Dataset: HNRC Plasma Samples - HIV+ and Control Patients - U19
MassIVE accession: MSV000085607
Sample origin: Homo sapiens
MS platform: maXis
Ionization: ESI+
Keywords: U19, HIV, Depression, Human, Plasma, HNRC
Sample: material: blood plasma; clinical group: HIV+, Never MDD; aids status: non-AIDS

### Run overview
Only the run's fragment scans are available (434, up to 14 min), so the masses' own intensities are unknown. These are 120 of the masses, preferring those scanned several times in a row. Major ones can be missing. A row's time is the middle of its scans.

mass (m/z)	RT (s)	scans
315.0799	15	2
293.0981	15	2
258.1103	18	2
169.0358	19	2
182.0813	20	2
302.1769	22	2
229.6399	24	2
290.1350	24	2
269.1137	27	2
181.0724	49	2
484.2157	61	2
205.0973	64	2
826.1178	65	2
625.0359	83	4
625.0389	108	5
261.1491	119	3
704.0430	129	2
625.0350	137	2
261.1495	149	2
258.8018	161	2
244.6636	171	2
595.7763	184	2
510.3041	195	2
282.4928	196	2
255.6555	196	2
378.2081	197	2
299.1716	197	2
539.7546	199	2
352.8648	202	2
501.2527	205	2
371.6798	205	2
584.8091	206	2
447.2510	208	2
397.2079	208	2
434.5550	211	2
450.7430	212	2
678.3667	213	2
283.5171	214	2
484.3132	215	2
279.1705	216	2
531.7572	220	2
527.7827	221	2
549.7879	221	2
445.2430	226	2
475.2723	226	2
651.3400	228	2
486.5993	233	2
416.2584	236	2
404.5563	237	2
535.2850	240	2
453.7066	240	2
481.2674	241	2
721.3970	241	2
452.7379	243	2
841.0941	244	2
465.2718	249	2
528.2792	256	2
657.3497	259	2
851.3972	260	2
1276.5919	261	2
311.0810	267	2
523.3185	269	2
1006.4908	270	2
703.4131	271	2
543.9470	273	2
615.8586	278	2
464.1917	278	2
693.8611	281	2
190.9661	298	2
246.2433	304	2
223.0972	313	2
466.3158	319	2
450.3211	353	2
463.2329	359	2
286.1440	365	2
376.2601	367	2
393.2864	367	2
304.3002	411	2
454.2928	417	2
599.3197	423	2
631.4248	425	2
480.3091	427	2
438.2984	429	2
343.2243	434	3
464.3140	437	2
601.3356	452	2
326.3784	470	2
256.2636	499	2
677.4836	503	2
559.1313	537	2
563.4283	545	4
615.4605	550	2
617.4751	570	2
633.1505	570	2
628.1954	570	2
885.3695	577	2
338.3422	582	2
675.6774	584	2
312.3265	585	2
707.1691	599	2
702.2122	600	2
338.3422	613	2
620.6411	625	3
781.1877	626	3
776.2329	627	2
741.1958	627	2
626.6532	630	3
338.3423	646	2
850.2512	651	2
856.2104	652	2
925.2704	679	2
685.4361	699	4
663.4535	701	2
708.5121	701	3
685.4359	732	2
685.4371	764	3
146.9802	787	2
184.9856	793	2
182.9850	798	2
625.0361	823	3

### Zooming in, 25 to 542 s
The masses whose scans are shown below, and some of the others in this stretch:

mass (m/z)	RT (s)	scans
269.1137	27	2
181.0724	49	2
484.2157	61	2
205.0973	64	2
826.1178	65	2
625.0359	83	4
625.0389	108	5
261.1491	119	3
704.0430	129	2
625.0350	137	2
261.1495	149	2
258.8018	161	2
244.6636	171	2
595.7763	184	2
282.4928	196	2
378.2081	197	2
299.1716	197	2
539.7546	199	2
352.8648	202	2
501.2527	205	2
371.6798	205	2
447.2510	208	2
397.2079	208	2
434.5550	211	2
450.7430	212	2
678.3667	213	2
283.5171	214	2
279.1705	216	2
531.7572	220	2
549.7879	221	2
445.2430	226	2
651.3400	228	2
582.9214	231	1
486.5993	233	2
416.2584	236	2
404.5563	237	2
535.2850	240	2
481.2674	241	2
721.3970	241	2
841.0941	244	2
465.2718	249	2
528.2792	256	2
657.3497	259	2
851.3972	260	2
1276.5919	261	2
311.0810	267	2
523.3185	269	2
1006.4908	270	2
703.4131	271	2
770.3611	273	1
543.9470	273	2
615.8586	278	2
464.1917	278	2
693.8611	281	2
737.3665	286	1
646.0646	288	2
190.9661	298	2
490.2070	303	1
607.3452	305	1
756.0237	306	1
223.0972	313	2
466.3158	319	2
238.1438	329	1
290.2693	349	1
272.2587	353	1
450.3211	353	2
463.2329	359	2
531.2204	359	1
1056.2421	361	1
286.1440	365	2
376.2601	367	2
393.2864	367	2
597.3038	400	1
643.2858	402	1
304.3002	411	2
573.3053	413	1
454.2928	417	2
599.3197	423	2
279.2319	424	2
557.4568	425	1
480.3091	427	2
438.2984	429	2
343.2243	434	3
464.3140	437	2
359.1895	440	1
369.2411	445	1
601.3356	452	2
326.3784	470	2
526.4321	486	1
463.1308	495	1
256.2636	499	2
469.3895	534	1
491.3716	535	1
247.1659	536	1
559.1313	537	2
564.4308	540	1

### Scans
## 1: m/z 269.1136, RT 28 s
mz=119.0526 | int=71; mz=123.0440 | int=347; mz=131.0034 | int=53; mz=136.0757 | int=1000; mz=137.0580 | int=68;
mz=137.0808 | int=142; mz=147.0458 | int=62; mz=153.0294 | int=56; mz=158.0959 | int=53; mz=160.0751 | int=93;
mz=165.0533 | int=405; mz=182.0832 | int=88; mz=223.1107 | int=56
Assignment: [M+H]+ of C12H16N2O5; a weak lead is Ser-Tyr, NC(CO)C(=O)NC(Cc1ccc(O)cc1)C(=O)O or something close to it. Confidence 0.56. Likely class: Carboxylic acids and derivatives.
Peaks: 123.0440 C7H7O2+; 136.0757 C8H10NO+; 153.0294 C6H5N2O3+; 158.0959 C11H12N+; 160.0751 C10H10NO+

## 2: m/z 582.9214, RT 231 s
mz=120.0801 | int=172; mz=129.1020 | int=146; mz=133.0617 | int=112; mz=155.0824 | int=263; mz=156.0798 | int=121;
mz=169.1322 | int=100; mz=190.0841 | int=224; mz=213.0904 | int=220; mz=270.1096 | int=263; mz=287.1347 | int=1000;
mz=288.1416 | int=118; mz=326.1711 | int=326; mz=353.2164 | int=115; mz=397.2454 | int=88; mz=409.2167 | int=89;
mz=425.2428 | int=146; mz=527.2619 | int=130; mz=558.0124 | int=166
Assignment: Small ions: 129.1020 C6H13N2O+. No formula scored well. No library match.

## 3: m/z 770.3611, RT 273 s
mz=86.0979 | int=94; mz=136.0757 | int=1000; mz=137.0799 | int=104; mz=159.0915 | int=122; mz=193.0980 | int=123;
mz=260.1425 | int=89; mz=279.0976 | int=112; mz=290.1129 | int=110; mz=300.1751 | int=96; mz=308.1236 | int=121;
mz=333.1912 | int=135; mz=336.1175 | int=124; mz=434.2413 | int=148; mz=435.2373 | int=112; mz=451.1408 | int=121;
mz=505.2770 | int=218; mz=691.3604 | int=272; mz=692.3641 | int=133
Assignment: Small ions: 159.0915 C10H11N2+, 136.0757 C8H10NO+. No formula scored well. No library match.

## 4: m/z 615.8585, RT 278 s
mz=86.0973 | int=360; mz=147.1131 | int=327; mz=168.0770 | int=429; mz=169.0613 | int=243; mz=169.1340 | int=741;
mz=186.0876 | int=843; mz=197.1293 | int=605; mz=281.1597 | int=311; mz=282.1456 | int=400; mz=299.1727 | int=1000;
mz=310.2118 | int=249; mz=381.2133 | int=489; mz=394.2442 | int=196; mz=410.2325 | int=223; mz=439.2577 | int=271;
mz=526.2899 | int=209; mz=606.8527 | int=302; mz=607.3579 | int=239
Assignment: Small ions: 169.1340 C9H17N2O+, 169.0613 C7H9N2O3+, 168.0770 C7H10N3O2+, 147.1131 C6H15N2O2+. No formula scored well. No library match.

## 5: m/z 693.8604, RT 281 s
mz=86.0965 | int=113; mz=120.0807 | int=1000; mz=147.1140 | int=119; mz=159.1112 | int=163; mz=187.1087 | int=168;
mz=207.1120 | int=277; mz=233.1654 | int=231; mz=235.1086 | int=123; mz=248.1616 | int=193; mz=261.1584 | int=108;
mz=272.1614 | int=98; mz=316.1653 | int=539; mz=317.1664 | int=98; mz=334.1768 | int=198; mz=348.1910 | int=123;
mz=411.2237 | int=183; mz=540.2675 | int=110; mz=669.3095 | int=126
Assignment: Small ions: 120.0807 C8H10N+, 86.0965 C5H12N+. No formula scored well. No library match.

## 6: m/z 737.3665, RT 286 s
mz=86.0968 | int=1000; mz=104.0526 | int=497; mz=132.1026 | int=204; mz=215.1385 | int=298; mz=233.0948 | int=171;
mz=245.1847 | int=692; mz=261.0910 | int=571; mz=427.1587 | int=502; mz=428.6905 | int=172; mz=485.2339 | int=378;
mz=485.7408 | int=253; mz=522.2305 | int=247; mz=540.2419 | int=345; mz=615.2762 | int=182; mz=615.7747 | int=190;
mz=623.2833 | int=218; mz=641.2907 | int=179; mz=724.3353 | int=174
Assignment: Small ions: 132.1026 C6H14NO2+, 86.0968 C5H12N+. No formula scored well. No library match.

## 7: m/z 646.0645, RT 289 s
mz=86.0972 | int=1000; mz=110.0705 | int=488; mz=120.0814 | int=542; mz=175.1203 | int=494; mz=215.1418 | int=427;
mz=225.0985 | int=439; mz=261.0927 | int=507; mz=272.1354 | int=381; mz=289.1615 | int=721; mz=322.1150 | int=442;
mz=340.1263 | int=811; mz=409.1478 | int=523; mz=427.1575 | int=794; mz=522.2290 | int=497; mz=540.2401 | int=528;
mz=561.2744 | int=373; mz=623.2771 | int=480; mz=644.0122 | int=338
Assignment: Small ions: 120.0814 C8H10N+. No formula scored well. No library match.

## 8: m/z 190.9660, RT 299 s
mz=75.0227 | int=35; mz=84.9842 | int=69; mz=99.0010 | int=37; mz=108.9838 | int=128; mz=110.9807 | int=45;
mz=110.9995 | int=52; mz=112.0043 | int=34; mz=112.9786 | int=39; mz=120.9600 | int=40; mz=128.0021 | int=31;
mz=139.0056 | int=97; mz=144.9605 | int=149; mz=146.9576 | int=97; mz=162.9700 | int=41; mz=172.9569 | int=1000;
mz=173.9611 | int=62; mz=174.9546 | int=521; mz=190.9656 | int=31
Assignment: C7H5Cl2O2+; most likely C7H4Cl2O2 as [M+H]+. No structure assigned.

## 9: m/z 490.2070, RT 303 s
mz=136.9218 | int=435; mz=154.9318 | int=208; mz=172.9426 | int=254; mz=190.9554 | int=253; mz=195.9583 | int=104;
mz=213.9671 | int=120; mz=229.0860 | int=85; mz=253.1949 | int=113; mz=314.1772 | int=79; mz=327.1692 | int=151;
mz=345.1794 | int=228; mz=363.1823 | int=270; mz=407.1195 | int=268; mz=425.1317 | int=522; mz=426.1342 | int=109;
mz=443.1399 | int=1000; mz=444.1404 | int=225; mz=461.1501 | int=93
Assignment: Ion formula probably C25H32NO9+. This scan alone may not settle the call. Some main peaks are unassigned, so the spectrum may be mixed.

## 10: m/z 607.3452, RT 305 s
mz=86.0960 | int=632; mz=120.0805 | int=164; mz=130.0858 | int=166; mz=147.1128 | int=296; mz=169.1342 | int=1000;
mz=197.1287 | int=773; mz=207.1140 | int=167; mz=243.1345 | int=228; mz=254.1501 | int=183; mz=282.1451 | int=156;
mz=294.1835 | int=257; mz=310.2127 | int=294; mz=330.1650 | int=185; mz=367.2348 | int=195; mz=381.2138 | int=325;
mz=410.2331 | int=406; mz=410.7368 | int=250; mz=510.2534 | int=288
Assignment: Small ions: 169.1342 C9H17N2O+, 147.1128 C6H15N2O2+, 120.0805 C8H10N+, 86.0960 C5H12N+. No formula scored well. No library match.

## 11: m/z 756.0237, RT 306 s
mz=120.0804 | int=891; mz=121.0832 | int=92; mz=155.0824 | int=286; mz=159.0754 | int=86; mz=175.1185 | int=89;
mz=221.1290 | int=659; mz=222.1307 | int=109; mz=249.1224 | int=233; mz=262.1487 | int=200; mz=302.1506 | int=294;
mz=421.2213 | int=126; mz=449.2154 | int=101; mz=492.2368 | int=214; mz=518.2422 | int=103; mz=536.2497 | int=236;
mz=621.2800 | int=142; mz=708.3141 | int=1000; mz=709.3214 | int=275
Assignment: Small ions: 120.0804 C8H10N+. No formula scored well. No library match.

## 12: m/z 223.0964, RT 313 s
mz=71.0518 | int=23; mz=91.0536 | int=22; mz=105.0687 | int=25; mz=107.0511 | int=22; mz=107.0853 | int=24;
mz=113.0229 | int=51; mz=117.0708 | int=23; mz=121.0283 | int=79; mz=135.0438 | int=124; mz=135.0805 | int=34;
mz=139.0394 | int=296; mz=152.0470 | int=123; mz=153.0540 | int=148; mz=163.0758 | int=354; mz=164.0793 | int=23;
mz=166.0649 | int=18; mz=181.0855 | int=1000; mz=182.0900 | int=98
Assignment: Ion formula C12H15O4+; adduct and structure open. Confidence 1.00.
Peaks: 113.0229 C5H5O3+; 121.0283 C7H5O2+; 135.0438 C8H7O2+ loss of C4H8O2; 139.0394 C7H7O3+ loss of C5H8O; 152.0470 C8H8O3+•; 153.0540 C8H9O3+ loss of C4H6O; 163.0758 C10H11O2+ loss of C2H4O2; 181.0855 C10H13O3+ loss of C2H2O

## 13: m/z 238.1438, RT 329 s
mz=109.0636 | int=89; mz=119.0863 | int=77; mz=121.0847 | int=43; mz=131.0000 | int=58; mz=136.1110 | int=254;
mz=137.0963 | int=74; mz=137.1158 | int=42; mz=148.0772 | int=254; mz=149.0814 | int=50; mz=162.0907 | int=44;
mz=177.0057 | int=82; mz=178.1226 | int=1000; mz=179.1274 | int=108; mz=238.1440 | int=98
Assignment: C13H20NO3+; most likely C13H19NO3 as [M+H]+. No structure assigned. This scan alone may not settle the call. Confidence 0.82.
Peaks: 119.0863 C9H11+; 137.0963 C9H13O+; 162.0907 C10H12NO+ loss of C3H8O2; 178.1226 C11H16NO+ loss of C2H4O2; 238.1440 C13H20NO3+ precursor

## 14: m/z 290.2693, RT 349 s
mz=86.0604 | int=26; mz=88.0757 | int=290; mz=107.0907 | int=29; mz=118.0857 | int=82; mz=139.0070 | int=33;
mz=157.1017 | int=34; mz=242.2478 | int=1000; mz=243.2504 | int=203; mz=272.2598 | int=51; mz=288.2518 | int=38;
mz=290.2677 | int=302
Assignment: Ion formula probably C16H36NO3+. Confidence 0.50.
Peaks: 88.0757 C4H10NO+; 118.0857 C5H12NO2+; 242.2478 C15H32NO+ loss of CH4O2; 290.2677 C16H36NO3+ precursor
Possible structures for C16H36NO3 [M]+ (probability): 0.43 dodecyl-hydroxy-bis(2-hydroxyethyl)azanium, CCCCCCCCCCCC[N+](O)(CCO)CCO; 0.57 other

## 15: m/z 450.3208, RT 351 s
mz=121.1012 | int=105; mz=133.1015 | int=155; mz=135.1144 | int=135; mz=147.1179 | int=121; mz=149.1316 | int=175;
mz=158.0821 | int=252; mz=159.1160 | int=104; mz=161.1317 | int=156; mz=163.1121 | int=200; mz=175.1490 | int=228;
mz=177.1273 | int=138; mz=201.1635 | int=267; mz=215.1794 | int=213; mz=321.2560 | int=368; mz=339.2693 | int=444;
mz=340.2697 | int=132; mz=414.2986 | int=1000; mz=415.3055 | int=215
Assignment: Ion formula C26H44NO5+; adduct and structure open. Confidence 1.00.
Peaks: 121.1012 C9H13+; 133.1015 C10H13+; 147.1179 C11H15+; 149.1316 C11H17+; 158.0821 C7H12NO3+; 159.1160 C12H15+; 161.1317 C12H17+; 163.1121 C11H15O+; 175.1490 C13H19+; 177.1273 C12H17O+; 201.1635 C15H21+; 215.1794 C16H23+; 339.2693 C24H35O+

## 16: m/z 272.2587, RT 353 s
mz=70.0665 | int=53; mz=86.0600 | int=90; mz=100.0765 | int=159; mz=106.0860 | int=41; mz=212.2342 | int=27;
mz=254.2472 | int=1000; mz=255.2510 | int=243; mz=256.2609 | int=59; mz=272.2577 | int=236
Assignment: C16H34NO2+; most likely C16H33NO2 as [M+H]+. No structure assigned. Confidence 0.80.
Peaks: 86.0600 C4H8NO+; 100.0765 C5H10NO+; 106.0860 C4H12NO2+; 254.2472 C16H32NO+ loss of H2O; 272.2577 C16H34NO2+ precursor
Possible structures for C16H33NO2 [M+H]+ (probability): 0.11 CCCCCCCCCCCCN1CCOC(O)C1 (in silico); 0.89 other

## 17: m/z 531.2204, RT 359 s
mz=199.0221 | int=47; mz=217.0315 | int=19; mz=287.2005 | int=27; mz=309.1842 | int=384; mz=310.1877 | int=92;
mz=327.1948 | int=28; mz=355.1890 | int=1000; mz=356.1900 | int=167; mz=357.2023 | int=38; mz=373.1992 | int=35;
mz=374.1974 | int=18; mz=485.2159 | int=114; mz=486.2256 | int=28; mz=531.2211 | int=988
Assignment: C26H36NaO10+; most likely C26H36O10 as [M+Na]+. No structure assigned. Confidence 0.90.
Peaks: 199.0221 C6H8NaO6+; 309.1842 C21H25O2+; 355.1890 C20H28NaO4+; 485.2159 C25H34NaO8+ loss of CH2O2; 531.2211 C26H36NaO10+ precursor

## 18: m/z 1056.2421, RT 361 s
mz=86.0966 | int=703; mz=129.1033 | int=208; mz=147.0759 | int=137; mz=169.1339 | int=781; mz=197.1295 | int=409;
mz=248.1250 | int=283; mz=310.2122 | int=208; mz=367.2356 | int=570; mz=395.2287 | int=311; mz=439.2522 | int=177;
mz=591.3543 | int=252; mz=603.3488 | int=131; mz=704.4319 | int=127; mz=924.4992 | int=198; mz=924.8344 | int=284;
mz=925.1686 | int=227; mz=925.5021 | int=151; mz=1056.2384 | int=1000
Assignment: Small ions: 169.1339 C9H17N2O+, 86.0966 C5H12N+. No formula scored well. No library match.

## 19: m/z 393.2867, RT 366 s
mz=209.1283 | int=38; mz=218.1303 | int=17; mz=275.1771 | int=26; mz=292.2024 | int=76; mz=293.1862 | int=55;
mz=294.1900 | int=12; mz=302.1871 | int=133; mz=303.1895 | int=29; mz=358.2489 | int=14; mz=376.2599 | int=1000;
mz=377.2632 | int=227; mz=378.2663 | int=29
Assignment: Tentatively CC(C)(C)C(=O)Nc1cc(NC(=O)C(C)(C)C)cc(NC(=O)C(C)(C)C)c1 (C21H33N3O3, [M+NH4]+). Confidence 0.67.
Peaks: 292.2024 C16H26N3O2+; 293.1862 C16H25N2O3+; 302.1871 C19H26O3+•; 376.2599 C21H34N3O3+ loss of NH3
Possible structures for C21H33N3O3 [M+NH4]+ (probability): 0.67 CC(C)(C)C(=O)Nc1cc(NC(=O)C(C)(C)C)cc(NC(=O)C(C)(C)C)c1; 0.05 N-[3,5-bis(2-methylbutanoylamino)phenyl]-2-methylbutanamide, CCC(C)C(=O)Nc1cc(NC(=O)C(C)CC)cc(NC(=O)C(C)CC)c1; 0.28 other

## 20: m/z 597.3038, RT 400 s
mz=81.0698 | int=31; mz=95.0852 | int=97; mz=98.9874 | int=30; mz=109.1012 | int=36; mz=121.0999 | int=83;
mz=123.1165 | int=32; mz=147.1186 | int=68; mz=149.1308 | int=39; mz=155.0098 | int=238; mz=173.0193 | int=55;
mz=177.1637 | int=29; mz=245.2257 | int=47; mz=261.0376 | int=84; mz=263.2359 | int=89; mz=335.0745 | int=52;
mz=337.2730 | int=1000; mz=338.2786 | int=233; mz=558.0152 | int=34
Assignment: Tentatively the lipid LPI 18:2 (C27H49O12P, [M+H]+). Confidence 0.66.
Peaks: 95.0852 C7H11+; 155.0098 C3H8O5P+; 245.2257 C18H29+; 261.0376 C6H14O9P+; 335.0745 C9H20O11P+; 337.2730 C21H37O3+

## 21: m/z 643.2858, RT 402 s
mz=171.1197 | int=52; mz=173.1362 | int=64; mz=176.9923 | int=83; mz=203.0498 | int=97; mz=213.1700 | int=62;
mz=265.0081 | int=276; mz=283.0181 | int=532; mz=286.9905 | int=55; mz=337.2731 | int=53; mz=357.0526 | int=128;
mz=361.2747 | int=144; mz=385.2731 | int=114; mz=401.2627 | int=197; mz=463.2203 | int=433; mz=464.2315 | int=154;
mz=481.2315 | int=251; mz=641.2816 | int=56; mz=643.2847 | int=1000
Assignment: Tentatively the lipid LPI 20:4 (C29H49O12P, [M+Na]+). Confidence 0.55.
Peaks: 176.9923 C3H7NaO5P+; 265.0081 C6H11NaO8P+; 283.0181 C6H13NaO9P+; 337.2731 C21H37O3+; 361.2747 C23H37O3+; 464.2315 C23H38NaO6P+•; 481.2315 C23H39NaO7P+

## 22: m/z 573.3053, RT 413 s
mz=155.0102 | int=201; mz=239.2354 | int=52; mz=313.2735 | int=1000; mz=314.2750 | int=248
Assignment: Likely the lipid LPI 16:0 (C25H49O12P, [M+H]+). Confidence 0.89.
Peaks: 155.0102 C3H8O5P+; 313.2735 C19H37O3+

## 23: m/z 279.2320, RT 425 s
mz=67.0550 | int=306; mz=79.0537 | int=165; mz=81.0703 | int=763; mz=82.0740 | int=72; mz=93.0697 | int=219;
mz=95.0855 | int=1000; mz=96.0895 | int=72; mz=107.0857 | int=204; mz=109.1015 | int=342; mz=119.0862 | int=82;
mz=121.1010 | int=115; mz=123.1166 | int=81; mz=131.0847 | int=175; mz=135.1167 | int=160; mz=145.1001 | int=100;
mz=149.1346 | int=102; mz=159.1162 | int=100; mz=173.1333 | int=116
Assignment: Likely the lipid FA 18:3 (C18H30O2, [M+H]+). Confidence 0.81.
Peaks: 67.0550 C5H7+; 79.0537 C6H7+; 81.0703 C6H9+; 93.0697 C7H9+; 95.0855 C7H11+; 107.0857 C8H11+; 109.1015 C8H13+; 119.0862 C9H11+; 121.1010 C9H13+; 123.1166 C9H15+; 131.0847 C10H11+; 135.1167 C10H15+

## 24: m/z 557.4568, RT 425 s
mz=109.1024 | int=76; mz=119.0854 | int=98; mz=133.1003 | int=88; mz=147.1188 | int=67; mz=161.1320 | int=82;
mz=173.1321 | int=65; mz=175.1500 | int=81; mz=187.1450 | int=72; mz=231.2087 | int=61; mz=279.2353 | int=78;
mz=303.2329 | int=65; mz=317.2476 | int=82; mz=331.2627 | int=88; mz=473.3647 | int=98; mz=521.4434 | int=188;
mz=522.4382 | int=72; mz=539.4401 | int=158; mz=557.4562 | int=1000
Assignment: Appears at about the same time as scan 23, and the two masses fit one molecule, C18H30O2, as [M+H]+ there and [2M+H]+ here. So this ion is probably C36H61O4+.

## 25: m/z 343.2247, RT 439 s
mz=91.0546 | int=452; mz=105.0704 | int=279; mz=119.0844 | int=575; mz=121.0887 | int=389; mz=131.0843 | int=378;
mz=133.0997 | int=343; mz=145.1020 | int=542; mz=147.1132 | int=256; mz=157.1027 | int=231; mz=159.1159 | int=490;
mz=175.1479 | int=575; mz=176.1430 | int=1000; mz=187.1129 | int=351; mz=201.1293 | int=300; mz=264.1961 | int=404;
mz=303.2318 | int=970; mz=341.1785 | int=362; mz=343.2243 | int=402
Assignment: Ion formula probably C20H32NaO3+. This scan alone may not settle the call.

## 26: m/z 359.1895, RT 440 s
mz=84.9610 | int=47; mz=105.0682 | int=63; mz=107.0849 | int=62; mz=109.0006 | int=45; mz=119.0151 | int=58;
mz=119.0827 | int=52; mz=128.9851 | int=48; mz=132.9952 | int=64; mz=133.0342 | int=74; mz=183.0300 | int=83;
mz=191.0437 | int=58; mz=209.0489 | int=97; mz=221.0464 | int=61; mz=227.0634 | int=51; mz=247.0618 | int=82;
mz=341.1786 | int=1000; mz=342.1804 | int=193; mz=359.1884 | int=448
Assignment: Mass differences fit H2O to 341.1786. Small ions: 107.0849 C8H11+. No formula scored well. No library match.

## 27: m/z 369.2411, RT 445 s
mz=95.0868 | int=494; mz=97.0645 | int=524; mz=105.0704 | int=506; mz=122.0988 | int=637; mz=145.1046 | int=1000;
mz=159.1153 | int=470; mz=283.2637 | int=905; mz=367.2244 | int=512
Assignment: Ion formula probably C22H34NaO3+. Another ion of the same compound would help confirm this.

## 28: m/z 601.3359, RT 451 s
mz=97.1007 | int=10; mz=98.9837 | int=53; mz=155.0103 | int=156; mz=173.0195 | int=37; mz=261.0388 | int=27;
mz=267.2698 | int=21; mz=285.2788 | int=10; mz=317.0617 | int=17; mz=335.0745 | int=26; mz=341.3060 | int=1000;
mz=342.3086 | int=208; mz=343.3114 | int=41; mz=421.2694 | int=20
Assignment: Likely the lipid LPI 18:0 (C27H53O12P, [M+H]+). Confidence 0.78.
Peaks: 98.9837 H4O4P+; 155.0103 C3H8O5P+; 341.3060 C21H41O3+

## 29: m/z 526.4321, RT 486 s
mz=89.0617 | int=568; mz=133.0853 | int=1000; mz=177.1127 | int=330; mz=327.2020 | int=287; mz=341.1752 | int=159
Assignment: Ion formula probably C27H60NO8+. Confidence 0.89. Likely class: Organooxygen compounds.
Peaks: 327.2020 C14H31O8+
Possible structures for C27H56O8 [M+NH4]+ (probability): 0.23 CCCCCCCCCCCCCOCCOCCOCCOCCOCCOCCOCCO; 0.77 other

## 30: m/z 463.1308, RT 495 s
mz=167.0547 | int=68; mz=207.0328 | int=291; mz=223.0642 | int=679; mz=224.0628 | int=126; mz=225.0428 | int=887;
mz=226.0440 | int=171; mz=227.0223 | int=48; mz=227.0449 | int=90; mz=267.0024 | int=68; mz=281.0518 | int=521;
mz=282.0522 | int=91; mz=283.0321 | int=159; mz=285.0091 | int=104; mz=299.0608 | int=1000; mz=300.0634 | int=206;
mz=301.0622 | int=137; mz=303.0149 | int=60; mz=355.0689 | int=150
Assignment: No formula scored well. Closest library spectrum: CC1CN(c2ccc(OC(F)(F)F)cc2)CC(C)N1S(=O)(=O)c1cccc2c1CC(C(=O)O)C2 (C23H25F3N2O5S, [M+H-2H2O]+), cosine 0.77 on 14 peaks; too weak to name it.

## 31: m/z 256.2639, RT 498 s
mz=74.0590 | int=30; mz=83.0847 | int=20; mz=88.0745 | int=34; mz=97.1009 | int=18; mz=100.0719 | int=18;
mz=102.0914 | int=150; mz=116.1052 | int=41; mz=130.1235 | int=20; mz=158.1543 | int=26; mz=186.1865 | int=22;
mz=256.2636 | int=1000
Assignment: C16H34NO+; most likely C16H33NO as [M+H]+. No structure assigned. This scan alone may not settle the call. Confidence 0.85.
Peaks: 83.0847 C6H11+; 97.1009 C7H13+; 102.0914 C5H12NO+; 130.1235 C7H16NO+; 158.1543 C9H20NO+ loss of C7H14; 256.2636 C16H34NO+ precursor
Possible structures for C16H33NO [M+H]+ (probability): 0.29 Palmitamide, CCCCCCCCCCCCCCCC(N)=O; 0.71 other

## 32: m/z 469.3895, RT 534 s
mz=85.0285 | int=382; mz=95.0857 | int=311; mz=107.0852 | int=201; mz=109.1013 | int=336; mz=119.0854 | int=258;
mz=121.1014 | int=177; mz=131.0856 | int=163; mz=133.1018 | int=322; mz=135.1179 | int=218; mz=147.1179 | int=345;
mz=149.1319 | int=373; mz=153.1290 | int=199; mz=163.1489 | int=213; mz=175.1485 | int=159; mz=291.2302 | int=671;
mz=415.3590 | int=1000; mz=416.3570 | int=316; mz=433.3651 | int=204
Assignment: Ion formula probably C28H53O5+. This scan alone may not settle the call. Confidence 0.69.
Peaks: 85.0285 C4H5O2+; 95.0857 C7H11+; 107.0852 C8H11+; 109.1013 C8H13+; 119.0854 C9H11+; 121.1014 C9H13+; 131.0856 C10H11+; 133.1018 C10H13+; 135.1179 C10H15+; 147.1179 C11H15+; 149.1319 C11H17+; 163.1489 C12H19+; 175.1485 C13H19+; 415.3590 C28H47O2+ loss of 3 H2O

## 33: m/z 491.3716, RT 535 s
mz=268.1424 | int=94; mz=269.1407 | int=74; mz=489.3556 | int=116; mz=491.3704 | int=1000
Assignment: Ion formula probably C28H52NaO5+. Another ion of the same compound would help confirm this.

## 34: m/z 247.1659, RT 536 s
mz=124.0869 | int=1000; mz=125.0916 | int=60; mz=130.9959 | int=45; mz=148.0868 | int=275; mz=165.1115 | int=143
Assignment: Ion formula probably C12H19N6+. Confidence 0.74.
Peaks: 124.0869 C6H10N3+; 148.0868 C8H10N3+ loss of C4H9N3

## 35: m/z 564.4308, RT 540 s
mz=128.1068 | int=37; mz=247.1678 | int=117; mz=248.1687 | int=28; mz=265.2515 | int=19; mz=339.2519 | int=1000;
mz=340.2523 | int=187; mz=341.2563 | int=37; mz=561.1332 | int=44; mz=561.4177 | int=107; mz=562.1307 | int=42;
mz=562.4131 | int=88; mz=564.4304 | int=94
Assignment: Ion formula probably C32H60NaO6+. What was isolated is the M+1 isotope of that ion. Confidence 0.53.

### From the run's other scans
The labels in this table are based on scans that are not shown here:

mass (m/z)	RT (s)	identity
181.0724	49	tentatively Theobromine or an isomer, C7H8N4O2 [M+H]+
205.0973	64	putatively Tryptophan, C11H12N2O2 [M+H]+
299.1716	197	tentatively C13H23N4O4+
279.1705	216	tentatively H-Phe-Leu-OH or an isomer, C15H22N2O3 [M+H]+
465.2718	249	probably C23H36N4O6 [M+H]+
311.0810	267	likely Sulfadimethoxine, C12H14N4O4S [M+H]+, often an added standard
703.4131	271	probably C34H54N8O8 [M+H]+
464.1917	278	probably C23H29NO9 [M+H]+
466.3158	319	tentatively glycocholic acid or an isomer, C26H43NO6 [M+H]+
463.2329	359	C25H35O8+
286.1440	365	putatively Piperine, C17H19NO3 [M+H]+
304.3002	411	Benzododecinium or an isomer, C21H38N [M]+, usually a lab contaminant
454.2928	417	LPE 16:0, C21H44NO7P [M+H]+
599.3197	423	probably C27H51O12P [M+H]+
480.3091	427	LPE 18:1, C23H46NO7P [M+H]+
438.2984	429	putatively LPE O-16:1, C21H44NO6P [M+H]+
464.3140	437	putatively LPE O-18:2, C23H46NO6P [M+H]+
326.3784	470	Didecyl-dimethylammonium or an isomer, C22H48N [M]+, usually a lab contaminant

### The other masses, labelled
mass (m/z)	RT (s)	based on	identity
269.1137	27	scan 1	tentatively Ser-Tyr or an isomer, C12H16N2O5 [M+H]+
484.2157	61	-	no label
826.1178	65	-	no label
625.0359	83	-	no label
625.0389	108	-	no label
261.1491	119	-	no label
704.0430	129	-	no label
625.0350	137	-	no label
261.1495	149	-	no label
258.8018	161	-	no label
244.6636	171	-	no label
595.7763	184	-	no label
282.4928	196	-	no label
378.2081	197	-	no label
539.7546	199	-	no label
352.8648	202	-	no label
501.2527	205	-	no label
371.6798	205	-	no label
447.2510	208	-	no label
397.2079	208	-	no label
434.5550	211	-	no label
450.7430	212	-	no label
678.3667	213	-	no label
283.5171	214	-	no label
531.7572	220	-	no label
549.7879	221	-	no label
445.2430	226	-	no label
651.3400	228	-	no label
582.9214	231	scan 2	no label
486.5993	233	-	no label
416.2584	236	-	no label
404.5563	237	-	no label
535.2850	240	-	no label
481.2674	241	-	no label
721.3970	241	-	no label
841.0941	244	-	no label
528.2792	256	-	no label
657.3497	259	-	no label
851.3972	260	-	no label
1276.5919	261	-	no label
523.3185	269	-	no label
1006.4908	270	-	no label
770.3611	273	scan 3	no label
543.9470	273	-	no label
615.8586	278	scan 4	no label
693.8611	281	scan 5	no label
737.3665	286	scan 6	no label
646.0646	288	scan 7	no label
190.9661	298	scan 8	probably C7H4Cl2O2 [M+H]+
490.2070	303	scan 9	tentatively C25H32NO9+ (the spectrum may be mixed)
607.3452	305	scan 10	no label
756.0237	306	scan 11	no label
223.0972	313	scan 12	C12H15O4+
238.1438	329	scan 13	probably C13H19NO3 [M+H]+
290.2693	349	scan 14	tentatively C16H36NO3+
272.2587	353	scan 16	probably C16H33NO2 [M+H]+
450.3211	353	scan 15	C26H44NO5+
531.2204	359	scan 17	probably C26H36O10 [M+Na]+
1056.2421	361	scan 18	no label
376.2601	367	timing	probably [M+H]+ of the molecule that gives 393.2864 (C21H33N3O3), usually a lab contaminant
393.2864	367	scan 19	tentatively CC(C)(C)C(=O)Nc1cc(NC(=O)C(C)(C)C)cc(NC(=O)C(C)(C)C)c1, C21H33N3O3 [M+NH4]+, usually a lab contaminant
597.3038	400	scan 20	tentatively LPI 18:2, C27H49O12P [M+H]+
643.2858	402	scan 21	tentatively LPI 20:4, C29H49O12P [M+Na]+
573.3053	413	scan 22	likely LPI 16:0, C25H49O12P [M+H]+
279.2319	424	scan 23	likely FA 18:3, C18H30O2 [M+H]+
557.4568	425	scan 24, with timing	probably [2M+H]+ of the molecule that gives 279.2319 (likely FA 18:3)
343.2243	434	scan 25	tentatively C20H32NaO3+
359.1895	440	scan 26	no label
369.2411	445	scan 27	tentatively C22H34NaO3+
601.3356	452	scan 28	likely LPI 18:0, C27H53O12P [M+H]+
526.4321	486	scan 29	tentatively C27H60NO8+
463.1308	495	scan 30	no label
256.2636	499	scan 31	probably C16H33NO [M+H]+
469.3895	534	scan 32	tentatively C28H53O5+
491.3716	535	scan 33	tentatively C28H52NaO5+
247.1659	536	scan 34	tentatively C12H19N6+
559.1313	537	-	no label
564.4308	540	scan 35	perhaps an isotope peak of C32H60NaO6+

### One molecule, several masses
- At 367 s, 2 masses probably come from one molecule, tentatively CC(C)(C)C(=O)Nc1cc(NC(=O)C(C)(C)C)cc(NC(=O)C(C)(C)C)c1 (C21H33N3O3), usually a lab contaminant: 393.2864 [M+NH4]+ and 376.2601 [M+H]+.
- At 424 s, 2 masses probably come from one molecule, likely FA 18:3 (C18H30O2): 279.2319 [M+H]+ and 557.4568 [2M+H]+.